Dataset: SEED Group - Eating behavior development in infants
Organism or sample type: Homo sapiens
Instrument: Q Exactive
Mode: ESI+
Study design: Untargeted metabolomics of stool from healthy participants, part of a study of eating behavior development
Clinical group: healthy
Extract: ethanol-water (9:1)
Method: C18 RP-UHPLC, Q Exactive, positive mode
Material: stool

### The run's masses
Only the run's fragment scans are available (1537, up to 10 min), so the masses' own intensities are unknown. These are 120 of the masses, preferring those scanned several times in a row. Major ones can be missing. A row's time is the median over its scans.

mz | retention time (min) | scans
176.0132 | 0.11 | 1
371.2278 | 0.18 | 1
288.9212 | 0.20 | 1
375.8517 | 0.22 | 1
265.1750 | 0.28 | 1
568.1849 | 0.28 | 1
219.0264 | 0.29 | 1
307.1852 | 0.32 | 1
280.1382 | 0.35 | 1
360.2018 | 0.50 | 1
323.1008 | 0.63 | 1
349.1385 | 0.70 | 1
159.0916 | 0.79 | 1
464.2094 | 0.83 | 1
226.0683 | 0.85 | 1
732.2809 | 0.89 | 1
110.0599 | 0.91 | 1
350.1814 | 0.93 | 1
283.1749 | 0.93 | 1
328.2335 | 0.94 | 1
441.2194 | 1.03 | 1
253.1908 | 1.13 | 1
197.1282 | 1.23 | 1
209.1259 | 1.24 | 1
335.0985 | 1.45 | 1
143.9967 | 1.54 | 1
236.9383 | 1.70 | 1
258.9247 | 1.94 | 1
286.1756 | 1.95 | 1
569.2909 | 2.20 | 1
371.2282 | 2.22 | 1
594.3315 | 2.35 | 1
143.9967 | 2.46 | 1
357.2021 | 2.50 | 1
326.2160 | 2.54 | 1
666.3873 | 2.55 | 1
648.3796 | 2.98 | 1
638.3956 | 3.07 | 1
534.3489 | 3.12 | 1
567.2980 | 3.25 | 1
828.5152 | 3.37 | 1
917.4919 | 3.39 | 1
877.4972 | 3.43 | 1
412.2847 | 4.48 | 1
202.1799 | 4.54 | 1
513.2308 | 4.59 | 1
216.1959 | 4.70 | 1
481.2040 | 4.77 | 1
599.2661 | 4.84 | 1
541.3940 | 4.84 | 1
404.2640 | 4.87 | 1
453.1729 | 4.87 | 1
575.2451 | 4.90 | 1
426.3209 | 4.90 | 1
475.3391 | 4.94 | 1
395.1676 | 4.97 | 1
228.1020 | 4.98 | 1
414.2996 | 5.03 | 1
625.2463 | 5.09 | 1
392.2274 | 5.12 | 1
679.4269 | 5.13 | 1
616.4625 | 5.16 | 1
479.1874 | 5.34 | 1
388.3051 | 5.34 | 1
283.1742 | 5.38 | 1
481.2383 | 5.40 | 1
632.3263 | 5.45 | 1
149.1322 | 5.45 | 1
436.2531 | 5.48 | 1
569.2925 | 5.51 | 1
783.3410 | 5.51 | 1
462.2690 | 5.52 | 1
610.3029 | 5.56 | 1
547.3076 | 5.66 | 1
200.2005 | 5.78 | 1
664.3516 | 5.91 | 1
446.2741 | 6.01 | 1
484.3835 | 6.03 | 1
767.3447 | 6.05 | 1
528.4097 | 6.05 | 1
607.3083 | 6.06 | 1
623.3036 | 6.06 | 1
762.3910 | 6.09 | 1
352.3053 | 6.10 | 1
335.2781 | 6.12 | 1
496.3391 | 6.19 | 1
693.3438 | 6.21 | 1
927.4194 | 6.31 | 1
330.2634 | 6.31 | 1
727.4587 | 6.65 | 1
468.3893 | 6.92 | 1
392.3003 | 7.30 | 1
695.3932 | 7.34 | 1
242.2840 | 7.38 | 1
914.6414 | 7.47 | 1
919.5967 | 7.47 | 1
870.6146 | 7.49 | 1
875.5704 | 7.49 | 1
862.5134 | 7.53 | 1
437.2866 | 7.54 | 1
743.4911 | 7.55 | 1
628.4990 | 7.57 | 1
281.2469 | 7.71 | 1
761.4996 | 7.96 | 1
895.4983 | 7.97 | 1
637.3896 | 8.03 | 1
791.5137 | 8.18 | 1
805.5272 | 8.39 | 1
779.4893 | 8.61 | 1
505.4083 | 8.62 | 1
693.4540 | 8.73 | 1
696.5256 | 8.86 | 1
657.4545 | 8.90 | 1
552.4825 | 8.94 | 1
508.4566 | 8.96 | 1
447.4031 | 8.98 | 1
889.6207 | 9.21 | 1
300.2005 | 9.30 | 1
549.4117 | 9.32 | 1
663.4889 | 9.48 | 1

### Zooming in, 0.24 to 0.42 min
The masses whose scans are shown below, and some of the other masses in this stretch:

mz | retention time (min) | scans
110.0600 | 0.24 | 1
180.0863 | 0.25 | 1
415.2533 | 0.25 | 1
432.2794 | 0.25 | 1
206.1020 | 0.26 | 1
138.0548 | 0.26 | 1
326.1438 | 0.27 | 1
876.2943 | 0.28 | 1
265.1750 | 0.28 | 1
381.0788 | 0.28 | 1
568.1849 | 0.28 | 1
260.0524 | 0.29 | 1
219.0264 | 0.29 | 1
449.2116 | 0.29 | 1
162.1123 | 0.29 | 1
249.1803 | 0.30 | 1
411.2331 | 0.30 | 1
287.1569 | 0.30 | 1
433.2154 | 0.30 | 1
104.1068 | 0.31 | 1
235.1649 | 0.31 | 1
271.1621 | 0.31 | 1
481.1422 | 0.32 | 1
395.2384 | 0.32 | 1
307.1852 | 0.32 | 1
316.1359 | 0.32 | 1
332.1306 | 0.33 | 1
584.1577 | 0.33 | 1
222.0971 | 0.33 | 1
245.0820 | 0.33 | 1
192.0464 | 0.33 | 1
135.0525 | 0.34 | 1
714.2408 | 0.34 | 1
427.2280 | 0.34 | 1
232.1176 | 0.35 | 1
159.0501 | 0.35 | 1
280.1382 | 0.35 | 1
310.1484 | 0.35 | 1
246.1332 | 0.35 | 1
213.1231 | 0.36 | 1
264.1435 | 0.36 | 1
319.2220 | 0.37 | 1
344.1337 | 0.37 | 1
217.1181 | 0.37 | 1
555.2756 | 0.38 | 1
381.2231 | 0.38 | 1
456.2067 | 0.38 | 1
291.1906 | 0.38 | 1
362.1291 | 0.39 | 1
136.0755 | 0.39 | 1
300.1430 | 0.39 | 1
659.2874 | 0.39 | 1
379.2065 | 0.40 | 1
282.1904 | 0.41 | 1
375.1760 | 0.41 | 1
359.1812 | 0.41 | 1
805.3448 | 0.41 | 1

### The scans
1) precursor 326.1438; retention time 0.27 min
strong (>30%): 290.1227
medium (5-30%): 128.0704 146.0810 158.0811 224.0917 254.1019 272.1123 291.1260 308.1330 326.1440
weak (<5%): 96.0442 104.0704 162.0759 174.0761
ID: C12H24NO9+; most likely C12H23NO9 as [M+H]+. No structure assigned.
Annotated peaks:
96.0442 = C5H6NO+
104.0704 = C4H10NO2+
128.0704 = C6H10NO2+ loss of C6H14O7
146.0810 = C6H12NO3+ loss of C6H12O6
158.0811 = C7H12NO3+ loss of C5H12O6
162.0759 = C6H12NO4+ loss of C6H12O5
174.0761 = C7H12NO4+ loss of C5H12O5
224.0917 = C11H14NO4+
254.1019 = C12H16NO5+
272.1123 = C12H18NO6+ loss of 3 H2O
290.1227 = C12H20NO7+ loss of 2 H2O
308.1330 = C12H22NO8+ loss of H2O
326.1440 = precursor

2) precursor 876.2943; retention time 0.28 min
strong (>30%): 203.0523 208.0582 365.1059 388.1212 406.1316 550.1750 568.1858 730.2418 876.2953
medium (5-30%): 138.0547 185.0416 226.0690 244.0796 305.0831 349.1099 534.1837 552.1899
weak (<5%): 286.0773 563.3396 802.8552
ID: C32H55NNaO25+; most likely C32H55NO25 as [M+Na]+. No structure assigned. Likely class: Organooxygen compounds.
Chance of each structure for C32H55NO25 [M+Na]+:
Lacto-N-fucopentaose V, CC(=O)NC1C(OC2C(O)C(CO)OC(OC(C(O)CO)C(OC3OC(C)C(O)C(O)C3O)C(O)C=O)C2O)OC(CO)C(O)C1OC1OC(CO)C(O)C(O)C1O, p=0.20
CC(=O)NC1C(OC2C(O)C(CO)OC(OC3C(CO)OC(O)C(O)C3OC3OC(C)C(O)C(O)C3O)C2O)OC(CO)C(O)C1OC1OC(CO)C(O)C(O)C1O, p=0.17
CC(=O)NC1C(OC2C(O)C(CO)OC(OC3C(CO)OC(O)C(O)C3O)C2O)OC(CO)C(OC2OC(C)C(O)C(O)C2O)C1OC1OC(CO)C(O)C(O)C1O, p=0.11
CC(=O)NC1C(OC2C(O)C(CO)OC(OC3C(CO)OC(OC4OC(C)C(O)C(O)C4O)C(O)C3O)C2O)OC(CO)C(O)C1OC1OC(CO)C(O)C(O)C1O, p=0.06
not listed, p=0.46
Annotated peaks:
138.0547 = C7H8NO2+
185.0416 = C6H10NaO5+
203.0523 = C6H12NaO6+
208.0582 = C8H11NNaO4+
226.0690 = C8H13NNaO5+
244.0796 = C8H15NNaO6+
286.0773 = C8H16NO10+
349.1099 = C12H22NaO10+
365.1059 = C12H22NaO11+
388.1212 = C14H23NNaO10+
406.1316 = C14H25NNaO11+
534.1837 = C22H32NO14+
552.1899 = C20H35NNaO15+
563.3396 = C26H52NaO11+
730.2418 = C28H44NO21+
876.2953 = precursor

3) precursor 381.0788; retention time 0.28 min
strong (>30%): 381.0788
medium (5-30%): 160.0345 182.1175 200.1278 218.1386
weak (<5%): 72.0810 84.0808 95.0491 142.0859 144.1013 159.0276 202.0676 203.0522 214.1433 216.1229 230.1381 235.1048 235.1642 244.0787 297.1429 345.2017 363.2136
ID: By mass alone: 95.0491 C6H7O+, 84.0808 C5H10N+, 72.0810 C4H10N+.

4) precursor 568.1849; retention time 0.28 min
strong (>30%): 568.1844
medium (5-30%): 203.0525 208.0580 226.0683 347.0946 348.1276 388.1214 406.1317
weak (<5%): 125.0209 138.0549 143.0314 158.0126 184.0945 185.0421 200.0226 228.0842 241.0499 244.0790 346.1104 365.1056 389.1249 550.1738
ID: Likely Glycan Lacto-N-triaose, CC(=O)NC1C(OC2C(O)C(CO)OC(OC3C(CO)OC(O)C(O)C3O)C2O)OC(CO)C(O)C1O or a close isomer (C20H35NO16, [M+Na]+). Likely class: Organooxygen compounds.
Annotated peaks:
125.0209 = C4H6NaO3+
138.0549 = C7H8NO2+
143.0314 = C4H8NaO4+
184.0945 = C7H15NNaO3+
185.0421 = C6H10NaO5+
203.0525 = C6H12NaO6+
208.0580 = C8H11NNaO4+
226.0683 = C8H13NNaO5+
228.0842 = C8H15NNaO5+
241.0499 = C14H9O4+
244.0790 = C8H15NNaO6+
346.1104 = C12H21NNaO9+
347.0946 = C12H20NaO10+
365.1056 = C12H22NaO11+
388.1214 = C14H23NNaO10+ loss of C6H12O6
406.1317 = C14H25NNaO11+ loss of C6H10O5
550.1738 = C20H33NNaO15+ loss of H2O
568.1844 = precursor

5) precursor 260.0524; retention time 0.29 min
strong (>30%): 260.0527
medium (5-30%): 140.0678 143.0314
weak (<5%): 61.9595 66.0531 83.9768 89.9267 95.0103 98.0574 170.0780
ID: Tentative composition C8H15KNO6+. This ion alone may not settle the call.

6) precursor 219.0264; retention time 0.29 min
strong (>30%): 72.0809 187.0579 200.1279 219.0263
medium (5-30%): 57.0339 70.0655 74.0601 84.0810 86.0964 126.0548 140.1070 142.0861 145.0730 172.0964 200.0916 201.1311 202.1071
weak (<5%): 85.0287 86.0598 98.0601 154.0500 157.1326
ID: By mass alone: 74.0601 C3H8NO+, 70.0655 C4H8N+, 57.0339 C3H5O+.

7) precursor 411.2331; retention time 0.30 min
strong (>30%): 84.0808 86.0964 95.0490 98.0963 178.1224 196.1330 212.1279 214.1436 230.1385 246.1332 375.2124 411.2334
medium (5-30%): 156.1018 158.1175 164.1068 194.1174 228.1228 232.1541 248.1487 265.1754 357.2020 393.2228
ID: C17H35N2O9+; most likely C17H34N2O9 as [M+H]+. No structure assigned.
Annotated peaks:
84.0808 = C5H10N+
86.0964 = C5H12N+
95.0490 = C6H7O+
98.0963 = C6H12N+
156.1018 = C8H14NO2+
158.1175 = C8H16NO2+
164.1068 = C10H14NO+
178.1224 = C11H16NO+
194.1174 = C11H16NO2+
196.1330 = C11H18NO2+
212.1279 = C11H18NO3+
214.1436 = C11H20NO3+ loss of C6H15NO6
230.1385 = C11H20NO4+ loss of C6H15NO5
232.1541 = C11H22NO4+ loss of C6H13NO5
246.1332 = C11H20NO5+ loss of C6H15NO4
248.1487 = C11H22NO5+ loss of C6H13NO4
265.1754 = C11H25N2O5+ loss of C6H10O4
357.2020 = C17H29N2O6+ loss of 3 H2O
375.2124 = C17H31N2O7+ loss of 2 H2O
393.2228 = C17H33N2O8+ loss of H2O
411.2334 = precursor

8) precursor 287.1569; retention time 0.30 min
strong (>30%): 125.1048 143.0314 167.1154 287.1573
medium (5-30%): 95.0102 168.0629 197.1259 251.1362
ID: Tentative composition C11H24N2NaO5+.
Annotated peaks:
95.0102 = C3H4NaO2+ loss of C8H20N2O3
125.1048 = C5H14N2Na+ loss of C6H10O5
143.0314 = C4H8NaO4+ loss of C7H16N2O
167.1154 = C7H16N2NaO+ loss of C4H8O4
168.0629 = C6H11NNaO3+ loss of C5H13NO2
197.1259 = C8H18N2NaO2+ loss of C3H6O3
287.1573 = precursor

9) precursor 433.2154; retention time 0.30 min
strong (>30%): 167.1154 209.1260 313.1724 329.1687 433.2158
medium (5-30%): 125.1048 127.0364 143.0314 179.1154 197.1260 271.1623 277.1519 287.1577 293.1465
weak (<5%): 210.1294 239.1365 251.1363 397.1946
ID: Elutes with scan 7, and together they fit one molecule, C17H34N2O9, as [M+H]+ there and [M+Na]+ here. So this ion is probably C17H34N2NaO9+.
Annotated peaks:
125.1048 = C5H14N2Na+
127.0364 = C4H8NaO3+
143.0314 = C4H8NaO4+
167.1154 = C7H16N2NaO+
179.1154 = C8H16N2NaO+
197.1260 = C8H18N2NaO2+
209.1260 = C9H18N2NaO2+
239.1365 = C10H20N2NaO3+ loss of C7H14O6
251.1363 = C11H20N2NaO3+ loss of C6H14O6
271.1623 = C11H24N2NaO4+ loss of C6H10O5
287.1577 = C11H24N2NaO5+ loss of C6H10O4
313.1724 = C13H26N2NaO5+ loss of C4H8O4
329.1687 = C13H26N2NaO6+ loss of C4H8O3
433.2158 = precursor

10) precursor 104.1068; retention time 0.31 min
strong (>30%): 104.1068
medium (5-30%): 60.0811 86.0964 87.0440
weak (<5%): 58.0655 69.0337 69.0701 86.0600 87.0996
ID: Ion formula C5H14NO+; adduct and structure open.
Annotated peaks:
58.0655 = C3H8N+ loss of C2H6O
60.0811 = C3H10N+ loss of C2H4O
69.0701 = C5H9+ loss of H2O + NH3
86.0964 = C5H12N+ loss of H2O
104.1068 = precursor

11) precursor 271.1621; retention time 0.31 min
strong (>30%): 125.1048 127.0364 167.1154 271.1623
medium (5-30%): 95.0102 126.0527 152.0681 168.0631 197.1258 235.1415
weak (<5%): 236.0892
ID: C11H24N2NaO4+; most likely C11H24N2O4 as [M+Na]+. No structure assigned.
Chance of each structure for C11H24N2O4 [M+Na]+:
CC1OC(NCCCCCN)C(O)C(O)C1O (in silico), p=0.14
not listed, p=0.86
Annotated peaks:
95.0102 = C3H4NaO2+ loss of C8H20N2O2
125.1048 = C5H14N2Na+ loss of C6H10O4
126.0527 = C4H9NNaO2+ loss of C7H15NO2
127.0364 = C4H8NaO3+ loss of C7H16N2O
152.0681 = C6H11NNaO2+ loss of C5H13NO2
167.1154 = C7H16N2NaO+ loss of C4H8O3
168.0631 = C6H11NNaO3+ loss of C5H13NO
197.1258 = C8H18N2NaO2+ loss of C3H6O2
271.1623 = precursor

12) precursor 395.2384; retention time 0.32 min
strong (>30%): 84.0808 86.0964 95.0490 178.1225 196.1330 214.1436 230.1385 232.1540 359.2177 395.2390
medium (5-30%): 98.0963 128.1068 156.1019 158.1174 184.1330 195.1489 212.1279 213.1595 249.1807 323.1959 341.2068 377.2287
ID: C17H35N2O8+; most likely C17H34N2O8 as [M+H]+. No structure assigned.
Annotated peaks:
84.0808 = C5H10N+
86.0964 = C5H12N+
95.0490 = C6H7O+
98.0963 = C6H12N+
128.1068 = C7H14NO+
156.1019 = C8H14NO2+
158.1174 = C8H16NO2+
178.1225 = C11H16NO+
184.1330 = C10H18NO2+
195.1489 = C11H19N2O+
196.1330 = C11H18NO2+
212.1279 = C11H18NO3+
213.1595 = C11H21N2O2+ loss of C6H14O6
214.1436 = C11H20NO3+ loss of C6H15NO5
230.1385 = C11H20NO4+ loss of C6H15NO4
232.1540 = C11H22NO4+ loss of C6H13NO4
249.1807 = C11H25N2O4+ loss of C6H10O4
323.1959 = C17H27N2O4+
341.2068 = C17H29N2O5+ loss of 3 H2O
359.2177 = C17H31N2O6+ loss of 2 H2O
377.2287 = C17H33N2O7+ loss of H2O
395.2390 = precursor

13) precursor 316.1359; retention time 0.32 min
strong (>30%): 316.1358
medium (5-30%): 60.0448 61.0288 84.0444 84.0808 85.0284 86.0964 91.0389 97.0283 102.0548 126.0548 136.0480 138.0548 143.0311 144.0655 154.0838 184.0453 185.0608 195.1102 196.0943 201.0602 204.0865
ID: C12H23NNaO7+; most likely C12H23NO7 as [M+Na]+. No structure assigned. This scan alone may not settle the call.
Chance of each structure for C12H23NO7 [M+Na]+:
CC(C)CC(NC(C=O)C(O)C(O)C(O)CO)C(=O)O, p=0.11
CCC(C)C(NC(C=O)C(O)C(O)C(O)CO)C(=O)O (in silico), p=0.08
CC(C)CC(NC1OC(CO)C(O)C(O)C1O)C(=O)O, p=0.03
not listed, p=0.78
Annotated peaks:
60.0448 = C2H6NO+
61.0288 = C2H5O2+
84.0444 = C4H6NO+
84.0808 = C5H10N+
85.0284 = C4H5O2+
86.0964 = C5H12N+
91.0389 = C3H7O3+
97.0283 = C5H5O2+
102.0548 = C4H8NO2+
126.0548 = C6H8NO2+
138.0548 = C7H8NO2+
143.0311 = C4H8NaO4+ loss of C8H15NO3
144.0655 = C6H10NO3+ loss of C6H13NaO4
154.0838 = C6H13NNaO2+ loss of C6H10O5
184.0453 = C4H10NO7+ loss of C8H13Na
196.0943 = C8H15NNaO3+ loss of C4H8O4
204.0865 = C8H14NO5+ loss of C4H9NaO2
316.1358 = precursor

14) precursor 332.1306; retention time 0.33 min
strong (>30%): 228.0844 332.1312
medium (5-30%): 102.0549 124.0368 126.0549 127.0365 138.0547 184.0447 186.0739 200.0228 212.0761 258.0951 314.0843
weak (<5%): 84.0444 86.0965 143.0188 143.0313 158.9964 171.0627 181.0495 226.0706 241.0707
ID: Tentative composition C12H23NNaO8+.
Annotated peaks:
84.0444 = C4H6NO+
86.0965 = C5H12N+
102.0549 = C4H8NO2+
124.0368 = C4H7NNaO2+
126.0549 = C6H8NO2+
127.0365 = C4H8NaO3+
138.0547 = C7H8NO2+
143.0313 = C4H8NaO4+ loss of C8H15NO4
171.0627 = C6H12NaO4+ loss of C6H11NO4
181.0495 = C9H9O4+
184.0447 = C4H10NO7+ loss of C8H13NaO
186.0739 = C6H13NNaO4+ loss of C6H10O4
212.0761 = C6H14NO7+ loss of C6H9NaO
226.0706 = C10H12NO5+
228.0844 = C8H15NNaO5+ loss of C4H8O3
241.0707 = C11H13O6+
258.0951 = C9H17NNaO6+ loss of C3H6O2
332.1312 = precursor

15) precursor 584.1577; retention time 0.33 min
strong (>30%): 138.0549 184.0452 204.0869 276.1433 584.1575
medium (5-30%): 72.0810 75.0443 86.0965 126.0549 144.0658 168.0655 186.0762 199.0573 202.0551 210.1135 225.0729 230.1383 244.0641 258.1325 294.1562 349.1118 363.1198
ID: Elutes with scan 4, and the two masses fit one molecule, C20H35NO16, as [M+Na]+ there and [M+K]+ here. So this ion is probably C20H35KNO16+.
Annotated peaks:
72.0810 = C4H10N+
75.0443 = C3H7O2+
86.0965 = C5H12N+
126.0549 = C6H8NO2+
138.0549 = C7H8NO2+
144.0658 = C6H10NO3+
168.0655 = C8H10NO3+
184.0452 = C4H10NO7+
186.0762 = C8H12NO4+
202.0551 = C4H12NO8+
204.0869 = C8H14NO5+
230.1383 = C11H20NO4+
244.0641 = C16H13K+•
258.1325 = C12H20NO5+
276.1433 = C12H22NO6+
349.1118 = C14H21O10+
363.1198 = C17H24KO6+
584.1575 = precursor

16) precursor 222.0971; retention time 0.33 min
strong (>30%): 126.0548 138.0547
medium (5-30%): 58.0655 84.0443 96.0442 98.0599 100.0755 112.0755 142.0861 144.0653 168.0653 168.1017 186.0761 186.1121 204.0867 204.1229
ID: C8H16NO6+; most likely C8H15NO6 as [M+H]+. No structure assigned.
Chance of each structure for C8H15NO6 [M+H]+:
N-acetylglucosamine, CC(=O)NC1C(O)OC(CO)C(O)C1O, p=0.20
N-Acetyl-D-Mannosamine, CC(=O)NC(C=O)C(O)C(O)C(O)CO, p=0.16
N-[(2S,3R,4R,5R)-2,3,4,5,6-pentahydroxyhexylidene]acetamide, CC(=O)N=CC(O)C(O)C(O)C(O)CO, p=0.03
not listed, p=0.61
Annotated peaks:
58.0655 = C3H8N+ loss of C5H8O6
84.0443 = C4H6NO+ loss of C4H10O5
96.0442 = C5H6NO+
98.0599 = C5H8NO+ loss of C3H8O5
100.0755 = C5H10NO+ loss of C3H6O5
112.0755 = C6H10NO+ loss of C2H6O5
126.0548 = C6H8NO2+
138.0547 = C7H8NO2+
142.0861 = C7H12NO2+ loss of CH4O4
144.0653 = C6H10NO3+ loss of C2H6O3
168.0653 = C8H10NO3+ loss of 3 H2O
186.0761 = C8H12NO4+ loss of 2 H2O
204.0867 = C8H14NO5+ loss of H2O

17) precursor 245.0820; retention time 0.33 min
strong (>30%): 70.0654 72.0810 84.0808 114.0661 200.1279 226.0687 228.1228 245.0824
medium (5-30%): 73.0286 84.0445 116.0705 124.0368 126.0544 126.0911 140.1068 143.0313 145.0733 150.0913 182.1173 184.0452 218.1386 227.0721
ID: C8H15NNaO6+; most likely C8H15NO6 as [M+Na]+. No structure assigned. What was isolated is the M+1 isotope of that ion.

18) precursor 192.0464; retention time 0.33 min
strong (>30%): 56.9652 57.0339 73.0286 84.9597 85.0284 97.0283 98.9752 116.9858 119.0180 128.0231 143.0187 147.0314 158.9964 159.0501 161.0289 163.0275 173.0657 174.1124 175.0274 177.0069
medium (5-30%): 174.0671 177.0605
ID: Not annotated.

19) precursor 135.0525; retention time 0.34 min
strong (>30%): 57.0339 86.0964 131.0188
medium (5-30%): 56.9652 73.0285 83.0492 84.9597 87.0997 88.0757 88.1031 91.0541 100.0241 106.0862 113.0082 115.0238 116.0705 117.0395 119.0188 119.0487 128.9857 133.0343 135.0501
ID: Ion formula C5H8N2NaO+; adduct and structure open. This ion alone may not settle the call. Much of the strong signal is not assigned to this ion.

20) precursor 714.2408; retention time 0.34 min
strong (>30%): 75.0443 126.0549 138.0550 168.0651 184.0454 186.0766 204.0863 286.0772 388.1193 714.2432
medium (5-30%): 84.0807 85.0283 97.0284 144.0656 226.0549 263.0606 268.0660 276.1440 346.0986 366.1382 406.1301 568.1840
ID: C26H45NNaO20+; most likely C26H45NO20 as [M+Na]+. No structure assigned.
Chance of each structure for C26H45NO20 [M+Na]+:
CC(=O)NC1C(O)OC(CO)C(OC2OC(CO)C(OC3OC(CO)C(O)C(O)C3OC3OC(C)C(O)C(O)C3O)C(O)C2O)C1O, p=0.05
CC(=O)NC1C(OCC2OC(O)C(O)C(O)C2O)OC(CO)C(OC2OC(CO)C(O)C(OC3OC(C)C(O)C(O)C3O)C2O)C1O, p=0.05
CC(=O)NC1C(OC2C(O)C(OC3C(C)OC(O)C(O)C3O)OC(CO)C2OC2OC(CO)C(O)C(O)C2O)OC(CO)C(O)C1O, p=0.03
not listed, p=0.87
Annotated peaks:
75.0443 = C3H7O2+
84.0807 = C5H10N+
85.0283 = C4H5O2+
97.0284 = C5H5O2+
126.0549 = C6H8NO2+
138.0550 = C7H8NO2+
144.0656 = C6H10NO3+
168.0651 = C8H10NO3+
184.0454 = C4H10NO7+
186.0766 = C8H12NO4+
204.0863 = C8H14NO5+
226.0549 = C6H12NO8+
263.0606 = C6H15O11+
268.0660 = C8H14NO9+
276.1440 = C12H22NO6+
286.0772 = C8H16NO10+
346.0986 = C10H20NO12+
388.1193 = C23H18NO5+
406.1301 = C14H25NNaO11+
568.1840 = C20H35NNaO16+ loss of C6H10O4
714.2432 = precursor

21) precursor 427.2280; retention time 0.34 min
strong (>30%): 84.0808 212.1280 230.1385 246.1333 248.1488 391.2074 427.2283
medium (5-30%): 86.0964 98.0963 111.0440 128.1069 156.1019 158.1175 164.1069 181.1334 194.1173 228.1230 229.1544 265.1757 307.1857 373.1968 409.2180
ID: C17H35N2O10+; most likely C17H34N2O10 as [M+H]+. No structure assigned. Likely class: Organooxygen compounds. This scan alone may not settle the call.
Annotated peaks:
84.0808 = C5H10N+
86.0964 = C5H12N+
98.0963 = C6H12N+
111.0440 = C6H7O2+
128.1069 = C7H14NO+
156.1019 = C8H14NO2+
158.1175 = C8H16NO2+
164.1069 = C10H14NO+
181.1334 = C10H17N2O+
194.1173 = C11H16NO2+
212.1280 = C11H18NO3+
228.1230 = C11H18NO4+
229.1544 = C11H21N2O3+ loss of C6H14O7
230.1385 = C11H20NO4+ loss of C6H15NO6
246.1333 = C11H20NO5+ loss of C6H15NO5
248.1488 = C11H22NO5+ loss of C6H13NO5
265.1757 = C11H25N2O5+ loss of C6H10O5
307.1857 = C13H27N2O6+ loss of C4H8O4
373.1968 = C17H29N2O7+ loss of 3 H2O
391.2074 = C17H31N2O8+ loss of 2 H2O
409.2180 = C17H33N2O9+ loss of H2O
427.2283 = precursor

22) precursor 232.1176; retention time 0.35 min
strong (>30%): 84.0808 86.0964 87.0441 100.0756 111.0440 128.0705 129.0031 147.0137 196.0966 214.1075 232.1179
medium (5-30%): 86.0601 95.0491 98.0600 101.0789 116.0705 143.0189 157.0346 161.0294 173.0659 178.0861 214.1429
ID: Ion formula C10H18NO5+; adduct and structure open.
Annotated peaks:
84.0808 = C5H10N+ loss of C5H8O5
86.0601 = C4H8NO+ loss of C6H10O4
86.0964 = C5H12N+ loss of C5H6O5
87.0441 = C4H7O2+ loss of C6H11NO3
95.0491 = C6H7O+ loss of C4H11NO4
98.0600 = C5H8NO+ loss of C5H10O4
100.0756 = C5H10NO+ loss of C5H8O4
111.0440 = C6H7O2+ loss of C4H11NO3
116.0705 = C5H10NO2+ loss of C5H8O3
128.0705 = C6H10NO2+ loss of C4H8O3
178.0861 = C10H12NO2+ loss of 3 H2O
196.0966 = C10H14NO3+ loss of 2 H2O
214.1075 = C10H16NO4+ loss of H2O
232.1179 = precursor

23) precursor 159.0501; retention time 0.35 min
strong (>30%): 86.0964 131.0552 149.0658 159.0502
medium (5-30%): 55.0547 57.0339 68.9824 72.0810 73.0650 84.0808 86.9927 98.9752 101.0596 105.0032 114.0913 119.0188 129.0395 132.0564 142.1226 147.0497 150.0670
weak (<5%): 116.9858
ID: Precursor loses CO to 131.0552, CH2O to 129.0395.

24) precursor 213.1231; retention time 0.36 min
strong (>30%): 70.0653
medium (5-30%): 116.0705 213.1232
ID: Likely Pro-Pro, O=C(O)C1CCCN1C(=O)C1CCCN1 or a close isomer (C10H16N2O3, [M+H]+).
Annotated peaks:
70.0653 = C4H8N+ loss of C6H9NO3
116.0705 = C5H10NO2+ loss of C5H7NO
213.1232 = precursor

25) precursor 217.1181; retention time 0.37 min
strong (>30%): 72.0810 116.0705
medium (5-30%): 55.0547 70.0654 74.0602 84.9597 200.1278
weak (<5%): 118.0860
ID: C9H17N2O4+; most likely C9H16N2O4 as [M+H]+. No structure assigned. Likely class: Carboxylic acids and derivatives.
Annotated peaks:
55.0547 = C4H7+ loss of C5H10N2O4
70.0654 = C4H8N+ loss of C5H9NO4
72.0810 = C4H10N+ loss of C5H7NO4
74.0602 = C3H8NO+ loss of C6H9NO3
116.0705 = C5H10NO2+ loss of C4H7NO2
118.0860 = C5H12NO2+ loss of C4H5NO2

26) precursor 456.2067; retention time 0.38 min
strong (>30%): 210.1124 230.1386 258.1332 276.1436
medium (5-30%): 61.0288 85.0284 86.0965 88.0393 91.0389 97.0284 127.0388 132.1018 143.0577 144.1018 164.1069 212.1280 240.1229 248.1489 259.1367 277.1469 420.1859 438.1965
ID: Ion formula C18H34NO12+; adduct and structure open.
Annotated peaks:
61.0288 = C2H5O2+
85.0284 = C4H5O2+
86.0965 = C5H12N+
88.0393 = C3H6NO2+
91.0389 = C3H7O3+
97.0284 = C5H5O2+
127.0388 = C6H7O3+
132.1018 = C6H14NO2+
144.1018 = C7H14NO2+
164.1069 = C10H14NO+
210.1124 = C11H16NO3+
212.1280 = C11H18NO3+
230.1386 = C11H20NO4+
240.1229 = C12H18NO4+
248.1489 = C11H22NO5+
258.1332 = C12H20NO5+ loss of C6H14O7
276.1436 = C12H22NO6+ loss of C6H12O6
420.1859 = C18H30NO10+ loss of 2 H2O
438.1965 = C18H32NO11+ loss of H2O

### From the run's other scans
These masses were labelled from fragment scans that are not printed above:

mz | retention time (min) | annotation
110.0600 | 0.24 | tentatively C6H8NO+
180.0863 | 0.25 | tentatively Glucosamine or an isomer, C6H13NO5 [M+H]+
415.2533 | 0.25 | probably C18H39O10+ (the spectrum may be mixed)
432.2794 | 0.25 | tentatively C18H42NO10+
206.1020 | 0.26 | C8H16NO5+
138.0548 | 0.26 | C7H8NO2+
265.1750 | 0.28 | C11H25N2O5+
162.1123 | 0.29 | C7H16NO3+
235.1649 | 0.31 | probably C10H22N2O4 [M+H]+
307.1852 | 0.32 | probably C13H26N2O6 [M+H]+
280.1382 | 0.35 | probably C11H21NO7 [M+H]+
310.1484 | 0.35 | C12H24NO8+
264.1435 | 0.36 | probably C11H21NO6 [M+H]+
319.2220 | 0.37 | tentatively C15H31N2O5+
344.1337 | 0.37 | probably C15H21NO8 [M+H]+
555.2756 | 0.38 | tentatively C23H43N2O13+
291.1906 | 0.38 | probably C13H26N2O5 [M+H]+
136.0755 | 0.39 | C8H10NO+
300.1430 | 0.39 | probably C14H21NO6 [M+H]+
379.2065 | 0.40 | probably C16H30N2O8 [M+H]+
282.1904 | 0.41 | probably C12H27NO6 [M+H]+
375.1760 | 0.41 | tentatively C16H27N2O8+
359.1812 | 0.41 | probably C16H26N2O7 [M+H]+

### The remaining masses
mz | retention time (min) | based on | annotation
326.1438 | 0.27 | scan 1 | probably C12H23NO9 [M+H]+
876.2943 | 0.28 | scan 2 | probably C32H55NO25 [M+Na]+
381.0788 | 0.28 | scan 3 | no label
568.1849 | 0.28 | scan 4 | likely Glycan Lacto-N-triaose or an isomer, C20H35NO16 [M+Na]+
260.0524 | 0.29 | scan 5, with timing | probably [M+K]+ of the molecule that gives 222.0971 (C8H15NO6)
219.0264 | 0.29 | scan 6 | no label
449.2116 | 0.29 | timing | probably [M+Na]+ of the molecule that gives 427.2280 (C17H34N2O10)
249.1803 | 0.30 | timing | probably [M+H]+ of the molecule that gives 271.1621 (C11H24N2O4)
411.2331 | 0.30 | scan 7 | probably C17H34N2O9 [M+H]+
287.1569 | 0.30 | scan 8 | tentatively C11H24N2NaO5+
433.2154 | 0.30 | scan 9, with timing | probably [M+Na]+ of the molecule that gives 411.2331 (C17H34N2O9)
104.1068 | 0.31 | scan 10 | C5H14NO+
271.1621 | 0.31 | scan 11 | probably C11H24N2O4 [M+Na]+
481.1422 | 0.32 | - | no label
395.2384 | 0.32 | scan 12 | probably C17H34N2O8 [M+H]+
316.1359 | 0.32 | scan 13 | probably C12H23NO7 [M+Na]+
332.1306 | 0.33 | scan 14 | tentatively C12H23NNaO8+
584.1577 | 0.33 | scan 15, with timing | probably [M+K]+ of the molecule that gives 568.1849 (likely Glycan Lacto-N-triaose or an isomer)
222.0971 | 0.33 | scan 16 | probably C8H15NO6 [M+H]+
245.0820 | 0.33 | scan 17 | perhaps an isotope peak of C8H15NNaO6+
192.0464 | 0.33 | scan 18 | no label
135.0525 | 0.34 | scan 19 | probably C5H8N2NaO+ (the spectrum may be mixed)
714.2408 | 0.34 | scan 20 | probably C26H45NO20 [M+Na]+
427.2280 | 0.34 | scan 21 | probably C17H34N2O10 [M+H]+
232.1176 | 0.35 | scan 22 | C10H18NO5+
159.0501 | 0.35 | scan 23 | no label
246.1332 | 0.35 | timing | probably [M+H-H2O]+ of the molecule that gives 264.1435 (C11H21NO6)
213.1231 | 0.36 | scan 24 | likely Pro-Pro or an isomer, C10H16N2O3 [M+H]+
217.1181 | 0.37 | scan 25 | probably C9H16N2O4 [M+H]+
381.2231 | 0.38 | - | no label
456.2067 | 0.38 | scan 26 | C18H34NO12+
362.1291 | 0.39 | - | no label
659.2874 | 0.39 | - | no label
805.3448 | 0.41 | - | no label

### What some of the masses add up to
- At 0.28 min, 2 masses probably come from one molecule, likely Glycan Lacto-N-triaose or an isomer (C20H35NO16): 568.1849 [M+Na]+ and 584.1577 [M+K]+.
- At 0.30 min, 2 masses probably come from one molecule, C17H34N2O9: 411.2331 [M+H]+ and 433.2154 [M+Na]+.
- At 0.31 min, 2 masses probably come from one molecule, C11H24N2O4: 271.1621 [M+Na]+ and 249.1803 [M+H]+.
- At 0.33 min, 2 masses probably come from one molecule, C8H15NO6: 222.0971 [M+H]+ and 260.0524 [M+K]+.
- At 0.34 min, 2 masses probably come from one molecule, C17H34N2O10: 427.2280 [M+H]+ and 449.2116 [M+Na]+.
- At 0.36 min, 2 masses probably come from one molecule, C11H21NO6: 264.1435 [M+H]+ and 246.1332 [M+H-H2O]+.